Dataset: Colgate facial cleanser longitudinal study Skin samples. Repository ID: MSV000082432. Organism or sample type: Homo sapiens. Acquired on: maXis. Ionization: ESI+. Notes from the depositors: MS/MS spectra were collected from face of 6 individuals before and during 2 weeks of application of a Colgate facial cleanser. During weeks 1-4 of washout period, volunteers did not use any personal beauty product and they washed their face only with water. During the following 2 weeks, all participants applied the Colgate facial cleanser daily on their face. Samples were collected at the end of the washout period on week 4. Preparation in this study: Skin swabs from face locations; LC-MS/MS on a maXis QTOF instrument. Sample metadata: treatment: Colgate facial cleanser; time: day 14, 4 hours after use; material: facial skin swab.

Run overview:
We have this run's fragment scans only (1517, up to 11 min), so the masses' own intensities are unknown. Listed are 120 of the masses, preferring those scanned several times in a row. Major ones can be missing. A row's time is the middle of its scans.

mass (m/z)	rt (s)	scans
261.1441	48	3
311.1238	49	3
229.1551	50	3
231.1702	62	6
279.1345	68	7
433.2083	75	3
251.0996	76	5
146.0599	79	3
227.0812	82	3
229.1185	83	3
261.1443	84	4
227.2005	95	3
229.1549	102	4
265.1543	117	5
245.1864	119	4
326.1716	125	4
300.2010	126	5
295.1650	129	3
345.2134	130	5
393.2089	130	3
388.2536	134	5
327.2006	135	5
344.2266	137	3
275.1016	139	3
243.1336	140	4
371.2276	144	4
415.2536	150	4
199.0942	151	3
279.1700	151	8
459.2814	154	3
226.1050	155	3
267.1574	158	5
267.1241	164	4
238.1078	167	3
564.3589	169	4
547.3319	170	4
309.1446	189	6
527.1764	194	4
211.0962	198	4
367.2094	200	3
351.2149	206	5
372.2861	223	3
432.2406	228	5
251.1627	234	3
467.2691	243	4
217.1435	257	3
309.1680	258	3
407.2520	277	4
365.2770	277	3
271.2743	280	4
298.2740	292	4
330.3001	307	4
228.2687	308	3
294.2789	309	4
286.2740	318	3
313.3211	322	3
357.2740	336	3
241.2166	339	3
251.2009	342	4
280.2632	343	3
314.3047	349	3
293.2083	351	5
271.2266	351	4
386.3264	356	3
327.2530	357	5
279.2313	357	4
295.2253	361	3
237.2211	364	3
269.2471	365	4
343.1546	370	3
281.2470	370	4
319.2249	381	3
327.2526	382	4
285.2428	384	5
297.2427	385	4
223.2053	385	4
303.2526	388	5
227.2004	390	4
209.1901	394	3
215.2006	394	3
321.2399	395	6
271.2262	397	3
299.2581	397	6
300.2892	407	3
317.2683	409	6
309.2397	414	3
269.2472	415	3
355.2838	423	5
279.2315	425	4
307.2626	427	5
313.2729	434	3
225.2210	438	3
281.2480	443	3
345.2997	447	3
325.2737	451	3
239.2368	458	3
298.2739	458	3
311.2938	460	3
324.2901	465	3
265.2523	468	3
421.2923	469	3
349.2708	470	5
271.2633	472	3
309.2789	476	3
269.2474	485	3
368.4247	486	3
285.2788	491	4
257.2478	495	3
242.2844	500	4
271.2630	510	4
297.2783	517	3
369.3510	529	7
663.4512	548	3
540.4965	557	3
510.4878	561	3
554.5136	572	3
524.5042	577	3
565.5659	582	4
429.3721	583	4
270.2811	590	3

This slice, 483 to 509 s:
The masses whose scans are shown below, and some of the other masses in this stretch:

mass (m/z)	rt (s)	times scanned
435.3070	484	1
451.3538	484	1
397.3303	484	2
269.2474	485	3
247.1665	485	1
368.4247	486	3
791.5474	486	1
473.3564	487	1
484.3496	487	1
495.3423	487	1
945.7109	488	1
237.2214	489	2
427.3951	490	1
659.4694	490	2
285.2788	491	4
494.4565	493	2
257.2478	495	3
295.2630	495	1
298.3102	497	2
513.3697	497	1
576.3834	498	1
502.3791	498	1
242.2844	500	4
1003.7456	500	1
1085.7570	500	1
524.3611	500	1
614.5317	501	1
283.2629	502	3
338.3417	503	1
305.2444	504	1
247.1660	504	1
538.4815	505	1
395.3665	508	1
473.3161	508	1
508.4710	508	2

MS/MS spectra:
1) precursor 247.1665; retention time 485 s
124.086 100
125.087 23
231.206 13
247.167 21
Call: Ion formula C12H19N6+; adduct and structure open. A better scan would help confirm this.
Peak formulas, by exact mass: m/z 247.167 precursor | m/z 124.086 C6H10N3+ (C6H9N3 lost)

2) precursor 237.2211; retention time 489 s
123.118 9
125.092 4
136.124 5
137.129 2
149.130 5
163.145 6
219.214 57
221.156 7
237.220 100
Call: Ion formula C16H29O+; adduct and structure open. A better scan would help confirm this.

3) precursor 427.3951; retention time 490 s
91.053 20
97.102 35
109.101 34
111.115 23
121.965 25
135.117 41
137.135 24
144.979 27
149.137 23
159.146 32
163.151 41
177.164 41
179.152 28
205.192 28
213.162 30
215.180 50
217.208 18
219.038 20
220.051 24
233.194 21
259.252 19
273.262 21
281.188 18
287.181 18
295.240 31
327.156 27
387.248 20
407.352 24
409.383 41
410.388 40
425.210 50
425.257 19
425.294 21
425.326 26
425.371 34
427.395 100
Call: Tentative composition C30H51O+. A better scan would help confirm this. Some main peaks are unassigned, so the spectrum may be mixed.

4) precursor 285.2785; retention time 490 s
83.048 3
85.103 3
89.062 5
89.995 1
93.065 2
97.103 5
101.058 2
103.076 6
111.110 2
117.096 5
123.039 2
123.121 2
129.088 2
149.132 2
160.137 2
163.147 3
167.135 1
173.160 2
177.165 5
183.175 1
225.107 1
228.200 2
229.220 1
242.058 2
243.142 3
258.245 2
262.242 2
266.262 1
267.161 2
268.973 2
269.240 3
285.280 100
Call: Ion formula C18H37O2+; adduct and structure open.

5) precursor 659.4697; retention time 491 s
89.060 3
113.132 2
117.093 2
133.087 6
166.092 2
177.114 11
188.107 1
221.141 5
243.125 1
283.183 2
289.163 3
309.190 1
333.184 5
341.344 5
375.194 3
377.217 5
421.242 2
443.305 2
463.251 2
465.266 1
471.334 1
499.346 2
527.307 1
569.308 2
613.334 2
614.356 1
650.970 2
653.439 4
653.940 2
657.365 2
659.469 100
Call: Tentative composition C34H68NaO10+. This ion alone may not settle the call.

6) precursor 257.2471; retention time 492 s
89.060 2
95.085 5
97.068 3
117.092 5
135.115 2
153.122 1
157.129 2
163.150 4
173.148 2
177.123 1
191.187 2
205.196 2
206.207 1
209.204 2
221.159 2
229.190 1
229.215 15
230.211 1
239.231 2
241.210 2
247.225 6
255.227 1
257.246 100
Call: Tentatively Ethyl myristate, CCCCCCCCCCCCCC(=O)OCC or a related isomer (C16H32O2, [M+H]+). Likely class: Fatty Acyls.
Peak formulas, by exact mass: m/z 257.246 precursor | m/z 229.215 C14H29O2+ (C2H4 lost) | m/z 205.196 C15H25+ | m/z 117.092 C6H13O2+ (C10H20 lost) | m/z 95.085 C7H11+
Structure candidates for C16H32O2 [M+H]+, most likely first: Ethyl myristate, CCCCCCCCCCCCCC(=O)OCC: 43% | Methyl pentadecanoate, CCCCCCCCCCCCCCC(=O)OC: 4% | none of these: 53%

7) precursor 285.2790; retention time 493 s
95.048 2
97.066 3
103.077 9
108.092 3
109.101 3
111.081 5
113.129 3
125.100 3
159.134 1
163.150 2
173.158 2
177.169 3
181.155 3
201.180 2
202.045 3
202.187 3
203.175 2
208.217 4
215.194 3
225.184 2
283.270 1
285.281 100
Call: Ion C18H37O2+, likely [M+H]+ of C18H36O2; structure open.

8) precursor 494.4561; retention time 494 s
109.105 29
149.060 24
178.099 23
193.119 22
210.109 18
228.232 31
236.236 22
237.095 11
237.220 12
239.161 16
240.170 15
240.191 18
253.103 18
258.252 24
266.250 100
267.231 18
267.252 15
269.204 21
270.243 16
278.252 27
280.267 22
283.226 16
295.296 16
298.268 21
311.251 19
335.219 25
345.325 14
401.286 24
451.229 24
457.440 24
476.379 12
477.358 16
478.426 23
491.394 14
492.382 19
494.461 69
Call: Tentatively the lipid Cer 31:2;O2 (C31H59NO3, [M+H]+).

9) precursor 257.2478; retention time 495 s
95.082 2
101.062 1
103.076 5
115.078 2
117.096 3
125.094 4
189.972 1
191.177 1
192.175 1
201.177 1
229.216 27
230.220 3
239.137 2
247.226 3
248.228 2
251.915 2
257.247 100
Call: [M+H]+ of C16H32O2; probably Ethyl myristate, CCCCCCCCCCCCCC(=O)OCC or a near isomer. Likely class: Fatty Acyls. A better scan would help confirm this.
Peak formulas, by exact mass: m/z 257.247 precursor | m/z 229.216 C14H29O2+ (C2H4 lost) | m/z 103.076 C5H11O2+ (C11H22 lost)
Structure candidates for C16H32O2 [M+H]+, most likely first: Ethyl myristate, CCCCCCCCCCCCCC(=O)OCC: 31% | Methyl pentadecanoate, CCCCCCCCCCCCCCC(=O)OC: 4% | none of these: 65%

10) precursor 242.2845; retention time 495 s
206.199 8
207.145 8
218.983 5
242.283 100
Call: Tentative composition C16H36N+.

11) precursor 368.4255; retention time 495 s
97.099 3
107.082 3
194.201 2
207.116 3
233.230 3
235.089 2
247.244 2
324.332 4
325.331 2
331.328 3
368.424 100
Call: Tentative composition C25H54N+. A better scan would help confirm this.

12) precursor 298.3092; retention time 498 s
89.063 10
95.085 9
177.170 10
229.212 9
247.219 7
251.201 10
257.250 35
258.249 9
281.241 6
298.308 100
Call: Tentative composition C19H40NO+.

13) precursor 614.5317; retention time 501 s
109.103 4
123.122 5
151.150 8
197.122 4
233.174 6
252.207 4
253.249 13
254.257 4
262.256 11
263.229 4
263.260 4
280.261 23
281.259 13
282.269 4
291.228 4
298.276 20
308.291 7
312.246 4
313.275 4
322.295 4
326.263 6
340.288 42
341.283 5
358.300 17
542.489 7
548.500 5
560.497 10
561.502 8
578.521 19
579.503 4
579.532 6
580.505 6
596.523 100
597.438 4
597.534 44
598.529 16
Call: Ion formula C36H72NO6+; adduct and structure open.
Peak formulas, by exact mass: m/z 596.523 C36H70NO5+ (H2O lost) | m/z 548.500 C35H66NO3+ | m/z 313.275 C19H37O3+ | m/z 298.276 C18H36NO2+ | m/z 233.174 C12H25O4+

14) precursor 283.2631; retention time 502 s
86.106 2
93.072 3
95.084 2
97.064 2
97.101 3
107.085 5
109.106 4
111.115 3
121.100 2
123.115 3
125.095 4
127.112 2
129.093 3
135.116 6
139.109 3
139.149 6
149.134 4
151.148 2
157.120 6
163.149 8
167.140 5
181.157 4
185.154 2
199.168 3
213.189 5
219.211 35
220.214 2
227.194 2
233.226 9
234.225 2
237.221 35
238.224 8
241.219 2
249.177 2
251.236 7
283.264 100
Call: Ion C18H35O2+, likely [M+H]+ of C18H34O2; structure open. Likely class: Fatty Acyls.
Peak formulas, by exact mass: m/z 283.264 precursor | m/z 251.236 C17H31O+ (CH4O lost) | m/z 237.221 C16H29O+ (C2H6O lost) | m/z 233.226 C17H29+ | m/z 219.211 C16H27+ | m/z 199.168 C12H23O2+ (C6H12 lost) | m/z 185.154 C11H21O2+ (C7H14 lost) | m/z 151.148 C11H19+ (C7H16O2 lost) | m/z 139.149 C10H19+ (C8H16O2 lost) | m/z 135.116 C10H15+ | m/z 127.112 C8H15O+ (C10H20O lost) | m/z 125.095 C8H13O+ (C10H22O lost) | m/z 111.115 C8H15+ (C10H20O2 lost) | m/z 107.085 C8H11+ | m/z 97.101 C7H13+ (C11H22O2 lost) | m/z 97.064 C6H9O+ (C12H26O lost)

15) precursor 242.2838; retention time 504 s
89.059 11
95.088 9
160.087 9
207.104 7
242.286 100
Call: Ion formula C16H36N+; adduct and structure open.

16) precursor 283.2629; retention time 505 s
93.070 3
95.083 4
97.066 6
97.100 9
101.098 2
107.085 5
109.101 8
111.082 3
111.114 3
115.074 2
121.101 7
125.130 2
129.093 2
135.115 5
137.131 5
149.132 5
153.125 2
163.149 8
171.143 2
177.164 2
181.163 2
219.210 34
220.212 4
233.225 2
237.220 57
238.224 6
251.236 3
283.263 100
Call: Ion C18H35O2+, likely [M+H]+ of C18H34O2; structure open. Likely class: Fatty Acyls.
Peak formulas, by exact mass: m/z 283.263 precursor | m/z 251.236 C17H31O+ (CH4O lost) | m/z 237.220 C16H29O+ (C2H6O lost) | m/z 219.210 C16H27+ | m/z 149.132 C11H17+ | m/z 137.131 C10H17+ (C8H18O2 lost) | m/z 121.101 C9H13+ | m/z 109.101 C8H13+ (C10H22O2 lost) | m/z 107.085 C8H11+ | m/z 97.100 C7H13+ (C11H22O2 lost) | m/z 97.066 C6H9O+ (C12H26O lost) | m/z 93.070 C7H9+

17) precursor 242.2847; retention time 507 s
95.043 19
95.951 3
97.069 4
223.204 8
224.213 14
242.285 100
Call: Tentative composition C16H36N+.

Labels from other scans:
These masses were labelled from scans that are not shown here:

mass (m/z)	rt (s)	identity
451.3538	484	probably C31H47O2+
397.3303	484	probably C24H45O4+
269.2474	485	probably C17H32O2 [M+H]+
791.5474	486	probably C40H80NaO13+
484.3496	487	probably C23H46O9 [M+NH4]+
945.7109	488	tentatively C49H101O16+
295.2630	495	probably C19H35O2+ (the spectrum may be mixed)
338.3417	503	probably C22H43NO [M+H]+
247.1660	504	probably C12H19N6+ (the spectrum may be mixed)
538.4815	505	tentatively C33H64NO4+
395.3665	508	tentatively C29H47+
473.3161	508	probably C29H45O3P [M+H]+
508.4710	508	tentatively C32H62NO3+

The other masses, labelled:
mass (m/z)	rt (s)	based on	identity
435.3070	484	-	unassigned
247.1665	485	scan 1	probably C12H19N6+
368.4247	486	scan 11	tentatively C25H54N+
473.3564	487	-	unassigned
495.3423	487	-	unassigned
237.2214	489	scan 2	probably C16H29O+
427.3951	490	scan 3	tentatively C30H51O+ (the spectrum may be mixed)
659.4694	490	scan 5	tentatively C34H68NaO10+
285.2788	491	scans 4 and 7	probably C18H36O2 [M+H]+
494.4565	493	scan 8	tentatively Cer 31:2;O2, C31H59NO3 [M+H]+
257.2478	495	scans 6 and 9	likely Ethyl myristate or an isomer, C16H32O2 [M+H]+
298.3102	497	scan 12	tentatively C19H40NO+
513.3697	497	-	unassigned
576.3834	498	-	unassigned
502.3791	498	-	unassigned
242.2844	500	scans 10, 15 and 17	tentatively C16H36N+
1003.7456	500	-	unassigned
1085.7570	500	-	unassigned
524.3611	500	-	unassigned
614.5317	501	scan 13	C36H72NO6+
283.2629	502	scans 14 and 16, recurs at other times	probably C18H34O2 [M+H]+ (perhaps background, or a peak's tail)
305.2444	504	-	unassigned